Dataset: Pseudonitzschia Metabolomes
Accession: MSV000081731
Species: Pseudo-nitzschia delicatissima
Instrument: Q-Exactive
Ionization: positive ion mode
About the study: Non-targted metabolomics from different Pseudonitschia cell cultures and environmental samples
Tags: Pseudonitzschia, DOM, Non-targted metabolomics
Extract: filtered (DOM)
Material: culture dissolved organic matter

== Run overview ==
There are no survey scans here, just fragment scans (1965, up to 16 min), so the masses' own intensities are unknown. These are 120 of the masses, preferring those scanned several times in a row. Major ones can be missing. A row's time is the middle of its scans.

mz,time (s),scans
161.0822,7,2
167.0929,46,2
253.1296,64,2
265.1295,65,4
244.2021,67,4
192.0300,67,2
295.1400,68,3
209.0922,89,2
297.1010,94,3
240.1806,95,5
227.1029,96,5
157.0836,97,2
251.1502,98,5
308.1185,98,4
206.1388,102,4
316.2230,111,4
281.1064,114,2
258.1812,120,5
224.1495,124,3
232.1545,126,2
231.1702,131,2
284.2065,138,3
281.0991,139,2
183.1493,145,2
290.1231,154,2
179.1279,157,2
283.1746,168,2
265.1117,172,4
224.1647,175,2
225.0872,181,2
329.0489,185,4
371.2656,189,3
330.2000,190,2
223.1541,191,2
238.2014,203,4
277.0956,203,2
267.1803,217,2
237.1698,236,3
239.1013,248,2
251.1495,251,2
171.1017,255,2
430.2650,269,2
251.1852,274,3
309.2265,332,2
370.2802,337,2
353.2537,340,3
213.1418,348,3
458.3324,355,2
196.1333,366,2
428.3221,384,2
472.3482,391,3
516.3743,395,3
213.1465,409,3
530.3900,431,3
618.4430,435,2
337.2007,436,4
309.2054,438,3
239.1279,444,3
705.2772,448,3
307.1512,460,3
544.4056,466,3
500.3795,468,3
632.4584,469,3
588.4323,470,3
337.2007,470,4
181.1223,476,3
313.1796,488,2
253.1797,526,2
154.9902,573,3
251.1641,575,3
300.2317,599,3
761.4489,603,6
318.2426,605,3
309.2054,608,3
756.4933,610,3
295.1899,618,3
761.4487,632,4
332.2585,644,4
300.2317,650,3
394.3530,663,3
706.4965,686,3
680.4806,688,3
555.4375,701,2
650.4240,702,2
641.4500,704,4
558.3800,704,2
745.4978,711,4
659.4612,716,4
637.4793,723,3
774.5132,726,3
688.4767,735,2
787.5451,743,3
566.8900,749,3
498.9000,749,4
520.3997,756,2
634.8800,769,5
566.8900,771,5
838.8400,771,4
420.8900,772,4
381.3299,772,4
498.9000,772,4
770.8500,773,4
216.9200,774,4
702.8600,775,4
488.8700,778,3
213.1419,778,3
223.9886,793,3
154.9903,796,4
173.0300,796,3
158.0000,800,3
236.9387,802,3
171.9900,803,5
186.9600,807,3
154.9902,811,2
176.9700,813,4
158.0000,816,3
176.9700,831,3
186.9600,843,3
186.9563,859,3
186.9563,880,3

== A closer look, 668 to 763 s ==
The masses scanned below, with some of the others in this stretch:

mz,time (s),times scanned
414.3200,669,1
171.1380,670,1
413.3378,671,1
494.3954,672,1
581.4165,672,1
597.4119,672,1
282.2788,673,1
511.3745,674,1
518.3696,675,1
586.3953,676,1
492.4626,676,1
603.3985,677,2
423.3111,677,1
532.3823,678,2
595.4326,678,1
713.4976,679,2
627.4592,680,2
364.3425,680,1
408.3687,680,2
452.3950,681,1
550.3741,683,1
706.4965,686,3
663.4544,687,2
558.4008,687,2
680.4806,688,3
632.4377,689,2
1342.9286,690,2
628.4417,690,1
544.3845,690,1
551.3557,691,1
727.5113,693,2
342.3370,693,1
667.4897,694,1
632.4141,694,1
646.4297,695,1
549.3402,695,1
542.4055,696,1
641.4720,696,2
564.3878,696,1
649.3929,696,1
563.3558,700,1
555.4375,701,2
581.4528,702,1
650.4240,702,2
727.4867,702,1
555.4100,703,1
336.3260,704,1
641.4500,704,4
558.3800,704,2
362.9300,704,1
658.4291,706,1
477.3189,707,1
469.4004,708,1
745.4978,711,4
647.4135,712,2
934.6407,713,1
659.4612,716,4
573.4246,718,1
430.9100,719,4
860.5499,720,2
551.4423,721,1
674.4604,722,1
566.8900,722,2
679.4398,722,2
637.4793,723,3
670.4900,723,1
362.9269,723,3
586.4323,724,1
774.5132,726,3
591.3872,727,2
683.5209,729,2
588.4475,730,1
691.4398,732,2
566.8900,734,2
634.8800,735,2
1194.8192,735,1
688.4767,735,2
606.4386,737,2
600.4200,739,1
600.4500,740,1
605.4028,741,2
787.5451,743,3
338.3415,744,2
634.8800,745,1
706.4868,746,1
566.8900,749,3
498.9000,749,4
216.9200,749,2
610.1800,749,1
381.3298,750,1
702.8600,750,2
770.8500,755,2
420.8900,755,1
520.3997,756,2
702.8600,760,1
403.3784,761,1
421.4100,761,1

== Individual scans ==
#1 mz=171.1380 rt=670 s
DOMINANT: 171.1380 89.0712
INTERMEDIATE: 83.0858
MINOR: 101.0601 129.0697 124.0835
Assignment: Likely formula C10H18O2 ([M+H]+, ion C10H19O2+).

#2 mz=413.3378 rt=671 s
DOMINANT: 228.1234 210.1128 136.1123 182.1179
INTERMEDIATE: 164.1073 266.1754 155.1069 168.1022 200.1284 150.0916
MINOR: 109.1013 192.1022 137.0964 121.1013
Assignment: Tentative composition C23H45N2O4+.
Peak formulas, by exact mass:
- 109.1013 = C8H13+
- 121.1013 = C9H13+
- 136.1123 = C9H14N+
- 137.0964 = C9H13O+
- 150.0916 = C9H12NO+
- 155.1069 = C9H15O2+
- 164.1073 = C10H14NO+
- 168.1022 = C9H14NO2+
- 182.1179 = C10H16NO2+
- 192.1022 = C11H14NO2+
- 200.1284 = C10H18NO3+
- 210.1128 = C11H16NO3+
- 228.1234 = C11H18NO4+

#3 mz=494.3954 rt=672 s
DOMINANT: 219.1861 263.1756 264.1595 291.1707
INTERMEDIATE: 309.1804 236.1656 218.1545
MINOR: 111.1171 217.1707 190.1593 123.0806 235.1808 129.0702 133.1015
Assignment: Fragments with one fitting formula: 133.1015 C10H13+, 129.0702 C10H9+, 123.0806 C8H11O+, 111.1171 C8H15+. Candidate ion formulas, none certain: C28H52N3O4+, score 0.40.

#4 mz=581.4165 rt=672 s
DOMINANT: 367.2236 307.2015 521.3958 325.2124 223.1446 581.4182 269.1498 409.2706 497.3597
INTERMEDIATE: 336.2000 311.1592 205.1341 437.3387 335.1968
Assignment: Tentative composition C32H57N2O7+. This ion alone may not settle the call.
Peak formulas, by exact mass:
- 205.1341 = C12H17N2O+
- 223.1446 = C12H19N2O2+
- 269.1498 = C13H21N2O4+
- 307.2015 = C17H27N2O3+
- 325.2124 = C17H29N2O4+
- 335.1968 = C18H27N2O4+
- 367.2236 = C19H31N2O5+
- 409.2706 = C22H37N2O5+
- 437.3387 = C25H45N2O4+
- 497.3597 = C27H49N2O6+ loss of C5H8O
- 521.3958 = C30H53N2O5+ loss of C2H4O2
- 581.4182 = C32H57N2O7+ precursor

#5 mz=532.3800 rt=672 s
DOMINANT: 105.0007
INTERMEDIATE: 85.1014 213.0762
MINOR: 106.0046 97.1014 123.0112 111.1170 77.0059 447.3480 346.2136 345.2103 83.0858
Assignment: Fragments with one fitting formula: 111.1170 C8H15+, 97.1014 C7H13+, 85.1014 C6H13+.

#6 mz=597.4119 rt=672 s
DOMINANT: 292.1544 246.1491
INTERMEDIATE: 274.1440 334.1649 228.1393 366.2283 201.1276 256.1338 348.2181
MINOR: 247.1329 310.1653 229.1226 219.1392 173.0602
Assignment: Tentative composition C32H57N2O8+.
Peak formulas, by exact mass:
- 201.1276 = C14H17O+
- 228.1393 = C15H18NO+
- 229.1226 = C15H17O2+
- 246.1491 = C15H20NO2+
- 247.1329 = C15H19O3+
- 256.1338 = C16H18NO2+
- 274.1440 = C16H20NO3+
- 292.1544 = C16H22NO4+
- 310.1653 = C16H24NO5+
- 348.2181 = C20H30NO4+
- 366.2283 = C20H32NO5+

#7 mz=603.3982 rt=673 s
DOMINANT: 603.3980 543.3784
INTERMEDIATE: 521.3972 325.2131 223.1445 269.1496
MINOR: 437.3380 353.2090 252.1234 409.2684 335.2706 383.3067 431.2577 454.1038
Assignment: Tentative composition C32H56N2NaO7+.
Peak formulas, by exact mass:
- 223.1445 = C12H19N2O2+
- 252.1234 = C13H18NO4+
- 269.1496 = C13H21N2O4+
- 353.2090 = C21H30NaO3+
- 383.3067 = C25H39N2O+
- 409.2684 = C20H38N2NaO5+
- 521.3972 = C30H53N2O5+ loss of C2H3NaO2
- 543.3784 = C30H52N2NaO5+ loss of C2H4O2
- 603.3980 = C32H56N2NaO7+ precursor

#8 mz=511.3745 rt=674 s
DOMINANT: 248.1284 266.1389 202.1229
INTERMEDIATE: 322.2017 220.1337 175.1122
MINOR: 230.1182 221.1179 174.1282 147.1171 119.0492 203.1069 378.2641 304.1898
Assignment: Tentative composition C28H51N2O6+. This ion alone may not settle the call.
Peak formulas, by exact mass:
- 119.0492 = C8H7O+
- 147.1171 = C11H15+
- 174.1282 = C12H16N+
- 175.1122 = C12H15O+
- 202.1229 = C13H16NO+
- 203.1069 = C13H15O2+
- 220.1337 = C13H18NO2+
- 221.1179 = C13H17O3+
- 230.1182 = C14H16NO2+
- 248.1284 = C14H18NO3+
- 266.1389 = C14H20NO4+
- 322.2017 = C18H28NO4+

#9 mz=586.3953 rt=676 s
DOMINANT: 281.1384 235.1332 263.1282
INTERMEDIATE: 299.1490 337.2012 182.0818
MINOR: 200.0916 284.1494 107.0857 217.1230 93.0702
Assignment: Tentative composition C31H56NO9+.
Peak formulas, by exact mass:
- 93.0702 = C7H9+
- 107.0857 = C8H11+
- 182.0818 = C9H12NO3+
- 200.0916 = C9H14NO4+
- 217.1230 = C14H17O2+
- 235.1332 = C14H19O3+
- 263.1282 = C15H19O4+
- 281.1384 = C15H21O5+
- 284.1494 = C14H22NO5+
- 299.1490 = C15H23O6+
- 337.2012 = C19H29O5+

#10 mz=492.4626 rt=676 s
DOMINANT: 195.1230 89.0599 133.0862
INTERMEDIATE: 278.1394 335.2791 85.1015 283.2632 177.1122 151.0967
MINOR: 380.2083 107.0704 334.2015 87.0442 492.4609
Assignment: Tentative composition C28H62NO5+. Likely class: Organooxygen compounds.
Ranked candidates for C28H58O5 [M+NH4]+:
- 1-[2-[2-[2-(2-decoxyethoxy)ethoxy]ethoxy]ethoxy]decane, CCCCCCCCCCOCCOCCOCCOCCOCCCCCCCCCC, p=27%
- not listed, p=73%
Peak formulas, by exact mass:
- 85.1015 = C6H13+
- 107.0704 = C4H11O3+
- 151.0967 = C6H15O4+
- 195.1230 = C8H19O5+
- 335.2791 = C18H39O5+
- 492.4609 = C28H62NO5+ precursor

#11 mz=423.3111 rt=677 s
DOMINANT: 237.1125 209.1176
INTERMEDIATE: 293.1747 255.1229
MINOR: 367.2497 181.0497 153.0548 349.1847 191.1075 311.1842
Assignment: Likely formula C25H42O5 ([M+H]+, ion C25H43O5+).
Peak formulas, by exact mass:
- 153.0548 = C8H9O3+
- 181.0497 = C9H9O4+
- 191.1075 = C12H15O2+
- 209.1176 = C12H17O3+
- 237.1125 = C13H17O4+
- 255.1229 = C13H19O5+
- 293.1747 = C17H25O4+

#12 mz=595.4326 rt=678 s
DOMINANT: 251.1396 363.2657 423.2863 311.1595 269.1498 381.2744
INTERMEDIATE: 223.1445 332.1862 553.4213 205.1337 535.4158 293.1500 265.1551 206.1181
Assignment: Precursor loses C2H2O to 553.4213. Candidate ion formulas, none certain: C33H59N2O7+, score 0.36.

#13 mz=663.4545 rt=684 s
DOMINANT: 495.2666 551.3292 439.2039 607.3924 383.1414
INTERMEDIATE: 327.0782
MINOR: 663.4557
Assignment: [M+H]+ of Tris(2,4-di-tert-butylphenyl)phosphate (C42H63O4P); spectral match. CC(C)(C)c1ccc(OP(=O)(Oc2ccc(C(C)(C)C)cc2C(C)(C)C)Oc2ccc(C(C)(C)C)cc2C(C)(C)C)c(C(C)(C)C)c1 No standard was run, so an isomer is possible. Belongs to Organic phosphoric acids and derivatives.
Peak formulas, by exact mass:
- 383.1414 = C22H24O4P+
- 439.2039 = C26H32O4P+
- 495.2666 = C30H40O4P+
- 551.3292 = C34H48O4P+
- 607.3924 = C38H56O4P+ loss of C4H8
- 663.4557 = C42H64O4P+ precursor

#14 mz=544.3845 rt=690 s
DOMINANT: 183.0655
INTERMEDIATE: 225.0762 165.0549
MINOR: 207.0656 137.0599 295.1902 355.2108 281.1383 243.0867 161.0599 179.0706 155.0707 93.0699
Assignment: Likely formula C29H50O8 ([M+NH4]+, ion C29H54NO8+). This scan alone may not settle the call.
Peak formulas, by exact mass:
- 137.0599 = C8H9O2+
- 155.0707 = C8H11O3+
- 161.0599 = C10H9O2+
- 165.0549 = C9H9O3+
- 179.0706 = C10H11O3+
- 183.0655 = C9H11O4+
- 207.0656 = C11H11O4+
- 225.0762 = C11H13O5+
- 243.0867 = C11H15O6+
- 281.1383 = C15H21O5+
- 295.1902 = C17H27O4+
- 355.2108 = C19H31O6+

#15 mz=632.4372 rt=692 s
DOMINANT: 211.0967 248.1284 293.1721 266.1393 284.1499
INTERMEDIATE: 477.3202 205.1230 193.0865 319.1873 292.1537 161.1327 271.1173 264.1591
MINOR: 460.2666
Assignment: Fragments with one fitting formula: 161.1327 C12H17+.

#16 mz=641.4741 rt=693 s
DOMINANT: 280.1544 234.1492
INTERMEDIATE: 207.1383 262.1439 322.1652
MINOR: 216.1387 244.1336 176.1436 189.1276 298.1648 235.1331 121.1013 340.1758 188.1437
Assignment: Tentative composition C35H65N2O8+.
Peak formulas, by exact mass:
- 121.1013 = C9H13+
- 176.1436 = C12H18N+
- 189.1276 = C13H17O+
- 207.1383 = C13H19O2+
- 216.1387 = C14H18NO+
- 234.1492 = C14H20NO2+
- 235.1331 = C14H19O3+
- 244.1336 = C15H18NO2+
- 262.1439 = C15H20NO3+
- 280.1544 = C15H22NO4+
- 298.1648 = C15H24NO5+
- 322.1652 = C17H24NO5+

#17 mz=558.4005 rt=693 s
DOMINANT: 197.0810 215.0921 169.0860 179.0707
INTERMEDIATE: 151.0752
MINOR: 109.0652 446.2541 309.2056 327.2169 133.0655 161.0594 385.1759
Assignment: Likely formula C30H52O8 ([M+NH4]+, ion C30H56NO8+).
Peak formulas, by exact mass:
- 109.0652 = C7H9O+
- 151.0752 = C9H11O2+
- 169.0860 = C9H13O3+
- 179.0707 = C10H11O3+
- 197.0810 = C10H13O4+
- 215.0921 = C10H15O5+
- 309.2056 = C18H29O4+
- 327.2169 = C18H31O5+

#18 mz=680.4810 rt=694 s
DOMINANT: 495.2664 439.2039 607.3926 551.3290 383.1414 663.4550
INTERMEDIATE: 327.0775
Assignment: Elutes with scan 13, and together they fit one molecule, C42H63O4P, as [M+H]+ there and [M+NH4]+ here. Likely Tris(2,4-di-tert-butylphenyl)phosphate, CC(C)(C)c1ccc(OP(=O)(Oc2ccc(C(C)(C)C)cc2C(C)(C)C)Oc2ccc(C(C)(C)C)cc2C(C)(C)C)c(C(C)(C)C)c1 (C42H63O4P, [M+NH4]+). Likely class: Organic phosphoric acids and derivatives.
Ranked candidates for C42H63O4P [M+NH4]+:
- Tris(2,4-di-tert-butylphenyl)phosphate, CC(C)(C)c1ccc(OP(=O)(Oc2ccc(C(C)(C)C)cc2C(C)(C)C)Oc2ccc(C(C)(C)C)cc2C(C)(C)C)c(C(C)(C)C)c1, p=84%
- not listed, p=16%
Peak formulas, by exact mass:
- 327.0775 = C18H16O4P+
- 383.1414 = C22H24O4P+
- 439.2039 = C26H32O4P+
- 495.2664 = C30H40O4P+
- 551.3290 = C34H48O4P+
- 607.3926 = C38H56O4P+ loss of C4H11N
- 663.4550 = C42H64O4P+ loss of NH3

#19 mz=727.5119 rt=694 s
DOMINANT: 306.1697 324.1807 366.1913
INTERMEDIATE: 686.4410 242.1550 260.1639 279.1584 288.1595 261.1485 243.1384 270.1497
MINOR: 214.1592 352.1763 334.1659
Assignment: Candidate ion formulas, none certain: C39H71N2O10+, score 0.09.

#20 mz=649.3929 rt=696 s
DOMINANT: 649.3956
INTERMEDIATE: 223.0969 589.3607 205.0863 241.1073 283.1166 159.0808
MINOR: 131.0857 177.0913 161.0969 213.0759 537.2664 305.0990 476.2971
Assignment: Fragments with one fitting formula: 131.0857 C10H11+.

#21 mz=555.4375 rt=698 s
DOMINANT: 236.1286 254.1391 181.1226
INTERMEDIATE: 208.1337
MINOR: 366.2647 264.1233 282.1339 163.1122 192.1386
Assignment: Candidate ion formulas, none certain: C31H59N2O6+, score 0.81. Under C31H59N2O6+: assigned ions: 366.2647 C21H36NO4+, 282.1339 C14H20NO5+, 264.1233 C14H18NO4+, 254.1391 C13H20NO4+, 236.1286 C13H18NO3+, 208.1337 C12H18NO2+, 181.1226 C11H17O2+, 163.1122 C11H15O+.

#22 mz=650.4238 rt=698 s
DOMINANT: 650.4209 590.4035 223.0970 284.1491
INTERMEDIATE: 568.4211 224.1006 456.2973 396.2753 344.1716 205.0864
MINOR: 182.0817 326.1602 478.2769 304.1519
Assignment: Likely formula C34H61NO9 ([M+Na]+, ion C34H61NNaO9+). This scan alone may not settle the call.
Peak formulas, by exact mass:
- 182.0817 = C9H12NO3+
- 205.0864 = C12H13O3+
- 223.0970 = C12H15O4+
- 284.1491 = C14H22NO5+
- 304.1519 = C15H23NNaO4+
- 326.1602 = C16H24NO6+
- 344.1716 = C16H26NO7+
- 396.2753 = C22H38NO5+
- 456.2973 = C24H42NO7+
- 478.2769 = C24H41NNaO7+
- 568.4211 = C32H58NO7+ loss of C2H3NaO2
- 590.4035 = C32H57NNaO7+ loss of C2H4O2
- 650.4209 = C34H61NNaO9+ precursor

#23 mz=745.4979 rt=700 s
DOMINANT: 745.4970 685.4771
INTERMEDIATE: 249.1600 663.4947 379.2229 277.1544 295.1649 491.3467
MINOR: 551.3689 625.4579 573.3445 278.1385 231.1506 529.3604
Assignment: Likely formula C40H70N2O9 ([M+Na]+, ion C40H70N2NaO9+).
Peak formulas, by exact mass:
- 249.1600 = C14H21N2O2+
- 277.1544 = C15H21N2O3+
- 278.1385 = C15H20NO4+
- 295.1649 = C15H23N2O4+
- 379.2229 = C20H31N2O5+
- 529.3604 = C29H50N2NaO5+
- 685.4771 = C38H66N2NaO7+ loss of C2H4O2
- 745.4970 = C40H70N2NaO9+ precursor

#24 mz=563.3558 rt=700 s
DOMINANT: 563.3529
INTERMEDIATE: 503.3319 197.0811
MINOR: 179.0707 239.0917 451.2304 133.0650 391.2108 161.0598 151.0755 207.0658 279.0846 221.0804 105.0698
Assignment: Tentative composition C30H52NaO8+. This ion alone may not settle the call.
Peak formulas, by exact mass:
- 105.0698 = C8H9+
- 133.0650 = C9H9O+
- 151.0755 = C9H11O2+
- 161.0598 = C10H9O2+
- 179.0707 = C10H11O3+
- 197.0811 = C10H13O4+
- 207.0658 = C11H11O4+
- 221.0804 = C12H13O4+
- 239.0917 = C12H15O5+
- 279.0846 = C12H16NaO6+
- 391.2108 = C20H32NaO6+
- 451.2304 = C22H36NaO8+
- 563.3529 = C30H52NaO8+ precursor

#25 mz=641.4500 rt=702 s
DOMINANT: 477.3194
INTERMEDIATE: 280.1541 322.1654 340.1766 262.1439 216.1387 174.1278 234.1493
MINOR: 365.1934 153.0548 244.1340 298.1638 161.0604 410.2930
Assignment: Tentative composition C36H62N2NaO6+. This ion alone may not settle the call.
Peak formulas, by exact mass:
- 153.0548 = C8H9O3+
- 161.0604 = C10H9O2+
- 174.1278 = C12H16N+
- 216.1387 = C14H18NO+
- 234.1493 = C14H20NO2+
- 244.1340 = C15H18NO2+
- 262.1439 = C15H20NO3+
- 280.1541 = C15H22NO4+
- 298.1638 = C13H25NNaO5+
- 322.1654 = C17H24NO5+
- 340.1766 = C17H26NO6+
- 365.1934 = C18H30NaO6+
- 477.3194 = C26H46NaO6+

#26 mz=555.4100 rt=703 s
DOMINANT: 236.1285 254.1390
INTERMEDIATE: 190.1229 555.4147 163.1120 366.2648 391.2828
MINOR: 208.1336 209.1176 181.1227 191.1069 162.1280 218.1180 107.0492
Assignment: Fragments with one fitting formula: 163.1120 C11H15O+, 162.1280 C11H16N+.

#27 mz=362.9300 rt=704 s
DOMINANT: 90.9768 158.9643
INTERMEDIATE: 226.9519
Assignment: Likely salt cluster ion.

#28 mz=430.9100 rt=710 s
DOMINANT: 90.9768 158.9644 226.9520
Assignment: Likely salt cluster ion.

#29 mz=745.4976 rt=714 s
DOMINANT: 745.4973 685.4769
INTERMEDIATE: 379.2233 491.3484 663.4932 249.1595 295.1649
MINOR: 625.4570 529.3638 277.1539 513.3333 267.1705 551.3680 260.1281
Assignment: Likely formula C40H70N2O9 ([M+Na]+, ion C40H70N2NaO9+).
Peak formulas, by exact mass:
- 249.1595 = C14H21N2O2+
- 260.1281 = C15H18NO3+
- 267.1705 = C14H23N2O3+
- 277.1539 = C15H21N2O3+
- 295.1649 = C15H23N2O4+
- 379.2233 = C20H31N2O5+
- 529.3638 = C31H49N2O5+
- 685.4769 = C38H66N2NaO7+ loss of C2H4O2
- 745.4973 = C40H70N2NaO9+ precursor

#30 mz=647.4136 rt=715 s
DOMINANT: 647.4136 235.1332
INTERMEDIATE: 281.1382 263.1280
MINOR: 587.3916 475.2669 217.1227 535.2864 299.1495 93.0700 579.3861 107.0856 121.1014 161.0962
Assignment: Tentative composition C35H60NaO9+.
Peak formulas, by exact mass:
- 93.0700 = C7H9+
- 107.0856 = C8H11+
- 121.1014 = C9H13+
- 161.0962 = C11H13O+
- 217.1227 = C14H17O2+
- 235.1332 = C14H19O3+
- 263.1280 = C15H19O4+
- 281.1382 = C15H21O5+
- 299.1495 = C15H23O6+
- 475.2669 = C25H40NaO7+
- 535.2864 = C27H44NaO9+
- 579.3861 = C31H56NaO8+ loss of C4H4O
- 587.3916 = C33H56NaO7+ loss of C2H4O2
- 647.4136 = C35H60NaO9+ precursor

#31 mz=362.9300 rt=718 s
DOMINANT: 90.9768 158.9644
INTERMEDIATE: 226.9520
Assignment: Likely salt cluster ion.

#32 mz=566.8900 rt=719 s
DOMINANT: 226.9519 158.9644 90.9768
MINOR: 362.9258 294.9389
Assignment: Likely salt cluster ion.

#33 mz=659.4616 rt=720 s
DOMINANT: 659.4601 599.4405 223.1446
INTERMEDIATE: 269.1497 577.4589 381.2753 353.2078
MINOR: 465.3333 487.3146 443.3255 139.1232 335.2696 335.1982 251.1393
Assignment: Likely formula C36H64N2O7 ([M+Na]+, ion C36H64N2NaO7+).
Peak formulas, by exact mass:
- 139.1232 = C8H15N2+
- 223.1446 = C12H19N2O2+
- 251.1393 = C13H19N2O3+
- 269.1497 = C13H21N2O4+
- 335.2696 = C20H35N2O2+
- 443.3255 = C25H44N2NaO3+
- 487.3146 = C26H44N2NaO5+
- 577.4589 = C34H61N2O5+ loss of C2H3NaO2
- 599.4405 = C34H60N2NaO5+ loss of C2H4O2
- 659.4601 = C36H64N2NaO7+ precursor

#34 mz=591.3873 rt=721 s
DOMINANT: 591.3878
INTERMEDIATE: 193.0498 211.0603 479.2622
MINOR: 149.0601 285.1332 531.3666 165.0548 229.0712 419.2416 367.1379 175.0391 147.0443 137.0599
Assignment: Tentative composition C32H56NaO8+.
Peak formulas, by exact mass:
- 137.0599 = C8H9O2+
- 147.0443 = C9H7O2+
- 149.0601 = C9H9O2+
- 165.0548 = C9H9O3+
- 175.0391 = C10H7O3+
- 193.0498 = C10H9O4+
- 211.0603 = C10H11O5+
- 229.0712 = C10H13O6+
- 285.1332 = C14H21O6+
- 367.1379 = C16H24NaO8+
- 419.2416 = C22H36NaO6+
- 479.2622 = C24H40NaO8+
- 531.3666 = C30H52NaO6+ loss of C2H4O2
- 591.3878 = C32H56NaO8+ precursor

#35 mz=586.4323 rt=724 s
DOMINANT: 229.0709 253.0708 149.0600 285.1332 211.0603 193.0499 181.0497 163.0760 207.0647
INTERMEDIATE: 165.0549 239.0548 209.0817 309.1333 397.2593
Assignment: Likely formula C32H56O8 ([M+NH4]+, ion C32H60NO8+).
Peak formulas, by exact mass:
- 149.0600 = C9H9O2+
- 163.0760 = C10H11O2+
- 165.0549 = C9H9O3+
- 181.0497 = C9H9O4+
- 193.0499 = C10H9O4+
- 207.0647 = C11H11O4+
- 209.0817 = C11H13O4+
- 211.0603 = C10H11O5+
- 229.0709 = C10H13O6+
- 239.0548 = C11H11O6+
- 253.0708 = C12H13O6+
- 285.1332 = C14H21O6+
- 309.1333 = C16H21O6+
- 397.2593 = C22H37O6+

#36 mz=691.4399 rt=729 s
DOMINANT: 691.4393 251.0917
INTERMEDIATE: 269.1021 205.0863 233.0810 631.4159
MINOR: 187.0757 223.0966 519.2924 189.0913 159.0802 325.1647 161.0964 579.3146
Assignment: Candidate ion formulas, none certain: C37H64NaO10+, score 0.24.

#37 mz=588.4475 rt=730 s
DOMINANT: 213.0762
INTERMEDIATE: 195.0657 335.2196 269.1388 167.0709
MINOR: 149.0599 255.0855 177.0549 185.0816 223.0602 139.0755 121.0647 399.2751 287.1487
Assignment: Likely formula C32H58O8 ([M+NH4]+, ion C32H62NO8+). Likely class: Carboxylic acids and derivatives.
Ranked candidates for C32H58O8 [M+NH4]+:
- tris(2-ethylhexyl) 2-acetyloxypropane-1,2,3-tricarboxylate, CCCCC(CC)COC(=O)CC(CC(=O)OCC(CC)CCCC)(OC(C)=O)C(=O)OCC(CC)CCCC, p=27%
- not listed, p=73%
Peak formulas, by exact mass:
- 121.0647 = C8H9O+
- 139.0755 = C8H11O2+
- 149.0599 = C9H9O2+
- 167.0709 = C9H11O3+
- 177.0549 = C10H9O3+
- 185.0816 = C9H13O4+
- 195.0657 = C10H11O4+
- 213.0762 = C10H13O5+
- 223.0602 = C11H11O5+
- 269.1388 = C14H21O5+

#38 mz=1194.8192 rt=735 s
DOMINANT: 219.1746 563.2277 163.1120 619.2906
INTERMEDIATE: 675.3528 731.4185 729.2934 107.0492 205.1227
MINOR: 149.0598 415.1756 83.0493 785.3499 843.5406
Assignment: Tentative composition C73H112NO12+.
Peak formulas, by exact mass:
- 83.0493 = C5H7O+
- 107.0492 = C7H7O+
- 149.0598 = C9H9O2+
- 163.1120 = C11H15O+
- 205.1227 = C13H17O2+
- 219.1746 = C15H23O+
- 415.1756 = C23H27O7+
- 675.3528 = C40H51O9+
- 729.2934 = C41H45O12+
- 843.5406 = C52H75O9+

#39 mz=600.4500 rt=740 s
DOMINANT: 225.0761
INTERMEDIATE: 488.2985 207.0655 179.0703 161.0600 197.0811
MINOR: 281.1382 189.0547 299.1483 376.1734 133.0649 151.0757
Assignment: Likely formula C33H58O8 ([M+NH4]+, ion C33H62NO8+). Likely class: Carboxylic acids and derivatives.
Peak formulas, by exact mass:
- 133.0649 = C9H9O+
- 151.0757 = C9H11O2+
- 161.0600 = C10H9O2+
- 179.0703 = C10H11O3+
- 189.0547 = C11H9O3+
- 197.0811 = C10H13O4+
- 207.0655 = C11H11O4+
- 225.0761 = C11H13O5+
- 281.1382 = C15H21O5+
- 299.1483 = C15H23O6+

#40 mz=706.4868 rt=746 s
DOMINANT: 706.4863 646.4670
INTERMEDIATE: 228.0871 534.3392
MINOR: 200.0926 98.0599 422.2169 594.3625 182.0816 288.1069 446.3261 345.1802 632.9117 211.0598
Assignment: Precursor loses C2H4O2 to 646.4670. Fragments with one fitting formula: 98.0599 C5H8NO+.

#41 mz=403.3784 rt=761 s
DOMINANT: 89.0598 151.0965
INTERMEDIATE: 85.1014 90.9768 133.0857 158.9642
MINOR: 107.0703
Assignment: [M+H]+ of C24H50O4; a weak lead is 2-[2-(2-octadecoxyethoxy)ethoxy]ethanol, CCCCCCCCCCCCCCCCCCOCCOCCOCCO or something close to it. Likely class: Organooxygen compounds.
Peak formulas, by exact mass:
- 85.1014 = C6H13+
- 107.0703 = C4H11O3+
- 151.0965 = C6H15O4+

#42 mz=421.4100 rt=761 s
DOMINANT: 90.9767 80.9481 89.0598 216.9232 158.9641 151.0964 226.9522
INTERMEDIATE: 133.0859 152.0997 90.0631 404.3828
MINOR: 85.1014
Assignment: Precursor loses NH3 to 404.3828. Fragments with one fitting formula: 133.0859 C6H13O3+, 89.0598 C4H9O2+, 85.1014 C6H13+. Commonly read as 133.0859 (polyethylene glycol unit), 89.0598 (polyethylene glycol unit), though other structures fit.

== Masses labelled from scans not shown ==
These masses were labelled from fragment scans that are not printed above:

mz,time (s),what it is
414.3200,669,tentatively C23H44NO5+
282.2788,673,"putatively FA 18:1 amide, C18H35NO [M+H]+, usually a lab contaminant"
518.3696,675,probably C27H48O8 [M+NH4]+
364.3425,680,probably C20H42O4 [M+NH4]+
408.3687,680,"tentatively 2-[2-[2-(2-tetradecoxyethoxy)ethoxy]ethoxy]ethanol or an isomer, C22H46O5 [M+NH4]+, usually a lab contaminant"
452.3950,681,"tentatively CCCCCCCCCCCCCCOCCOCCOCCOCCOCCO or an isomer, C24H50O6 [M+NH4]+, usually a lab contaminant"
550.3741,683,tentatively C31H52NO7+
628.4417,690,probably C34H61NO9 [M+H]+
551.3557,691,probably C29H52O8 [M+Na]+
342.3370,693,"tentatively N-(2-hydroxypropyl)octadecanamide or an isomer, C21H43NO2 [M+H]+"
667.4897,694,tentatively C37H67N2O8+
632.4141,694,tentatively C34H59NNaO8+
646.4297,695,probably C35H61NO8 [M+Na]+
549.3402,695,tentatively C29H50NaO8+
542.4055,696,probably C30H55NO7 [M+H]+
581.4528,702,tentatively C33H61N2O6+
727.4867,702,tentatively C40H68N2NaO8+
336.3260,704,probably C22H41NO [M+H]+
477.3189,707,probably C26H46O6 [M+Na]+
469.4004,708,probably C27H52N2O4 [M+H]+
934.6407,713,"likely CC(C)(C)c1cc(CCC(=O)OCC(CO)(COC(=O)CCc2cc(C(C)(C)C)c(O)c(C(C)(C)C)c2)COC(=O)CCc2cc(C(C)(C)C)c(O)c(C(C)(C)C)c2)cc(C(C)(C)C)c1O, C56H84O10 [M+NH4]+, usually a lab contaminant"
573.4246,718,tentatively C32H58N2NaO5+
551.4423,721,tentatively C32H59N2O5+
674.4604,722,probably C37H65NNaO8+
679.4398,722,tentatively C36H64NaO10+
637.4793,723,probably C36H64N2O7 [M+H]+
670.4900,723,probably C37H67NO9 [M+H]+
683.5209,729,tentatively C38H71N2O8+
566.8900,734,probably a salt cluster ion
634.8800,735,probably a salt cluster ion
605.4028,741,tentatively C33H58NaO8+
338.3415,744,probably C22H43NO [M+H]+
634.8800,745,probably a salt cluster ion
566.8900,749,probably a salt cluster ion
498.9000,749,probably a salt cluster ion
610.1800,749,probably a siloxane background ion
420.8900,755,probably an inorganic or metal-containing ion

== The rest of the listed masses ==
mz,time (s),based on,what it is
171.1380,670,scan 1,probably C10H18O2 [M+H]+
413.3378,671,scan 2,tentatively C23H45N2O4+
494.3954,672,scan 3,unassigned
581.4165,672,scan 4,tentatively C32H57N2O7+
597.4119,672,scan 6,tentatively C32H57N2O8+
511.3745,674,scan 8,tentatively C28H51N2O6+
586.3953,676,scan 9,tentatively C31H56NO9+
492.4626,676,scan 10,tentatively C28H62NO5+
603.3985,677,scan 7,tentatively C32H56N2NaO7+
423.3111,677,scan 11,probably C25H42O5 [M+H]+
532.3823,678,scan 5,unassigned
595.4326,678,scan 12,unassigned
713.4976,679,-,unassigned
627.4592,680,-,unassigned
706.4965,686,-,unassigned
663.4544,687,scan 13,"putatively Tris(2,4-di-tert-butylphenyl)phosphate, C42H63O4P [M+H]+, usually a lab contaminant"
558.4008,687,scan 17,probably C30H52O8 [M+NH4]+
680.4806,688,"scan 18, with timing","probably [M+NH4]+ of the molecule that gives 663.4544 (putatively Tris(2,4-di-tert-butylphenyl)phosphate), usually a lab contaminant"
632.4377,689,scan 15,unassigned
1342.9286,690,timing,"probably [2M+NH4]+ of the molecule that gives 663.4544 (putatively Tris(2,4-di-tert-butylphenyl)phosphate), usually a lab contaminant"
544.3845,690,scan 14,probably C29H50O8 [M+NH4]+
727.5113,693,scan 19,unassigned
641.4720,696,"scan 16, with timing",probably [M+NH4]+ of the molecule that gives 646.4297 (C35H61NO8)
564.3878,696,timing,probably [M+Na]+ of the molecule that gives 542.4055 (C30H55NO7)
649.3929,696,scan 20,unassigned
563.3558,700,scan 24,tentatively C30H52NaO8+
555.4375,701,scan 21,unassigned
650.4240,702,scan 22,probably C34H61NO9 [M+Na]+
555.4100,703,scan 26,unassigned
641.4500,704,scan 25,tentatively C36H62N2NaO6+
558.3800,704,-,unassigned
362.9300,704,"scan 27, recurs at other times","probably a salt cluster ion (perhaps background, or a peak's tail)"
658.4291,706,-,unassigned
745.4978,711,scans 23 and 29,probably C40H70N2O9 [M+Na]+
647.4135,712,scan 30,tentatively C35H60NaO9+
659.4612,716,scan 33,probably C36H64N2O7 [M+Na]+
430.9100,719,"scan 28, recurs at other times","probably a salt cluster ion (perhaps background, or a peak's tail)"
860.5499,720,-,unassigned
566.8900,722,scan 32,probably a salt cluster ion
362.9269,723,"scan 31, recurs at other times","probably a salt cluster ion (perhaps background, or a peak's tail)"
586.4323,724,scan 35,probably C32H56O8 [M+NH4]+
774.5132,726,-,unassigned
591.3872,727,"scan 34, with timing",probably [M+Na]+ of the molecule that gives 586.4323 (C32H56O8)
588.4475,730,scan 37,probably C32H58O8 [M+NH4]+
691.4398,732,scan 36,unassigned
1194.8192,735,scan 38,tentatively C73H112NO12+
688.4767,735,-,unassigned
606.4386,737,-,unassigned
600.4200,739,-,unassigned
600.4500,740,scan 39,probably C33H58O8 [M+NH4]+
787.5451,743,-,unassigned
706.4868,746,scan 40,unassigned
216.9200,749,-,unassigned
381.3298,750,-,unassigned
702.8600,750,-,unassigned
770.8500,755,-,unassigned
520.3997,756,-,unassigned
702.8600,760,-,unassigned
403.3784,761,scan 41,"tentatively 2-[2-(2-octadecoxyethoxy)ethoxy]ethanol or an isomer, C24H50O4 [M+H]+, usually a lab contaminant"
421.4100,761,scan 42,unassigned

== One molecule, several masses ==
- At 687 s, 3 masses probably come from one molecule, putatively Tris(2,4-di-tert-butylphenyl)phosphate (C42H63O4P), usually a lab contaminant: 663.4544 [M+H]+, 680.4806 [M+NH4]+ and 1342.9286 [2M+NH4]+.
- At 695 s, 2 masses probably come from one molecule, C35H61NO8: 646.4297 [M+Na]+ and 641.4720 [M+NH4]+.
- At 696 s, 2 masses probably come from one molecule, C30H55NO7: 542.4055 [M+H]+ and 564.3878 [M+Na]+.
- At 724 s, 2 masses probably come from one molecule, C32H56O8: 586.4323 [M+NH4]+ and 591.3872 [M+Na]+.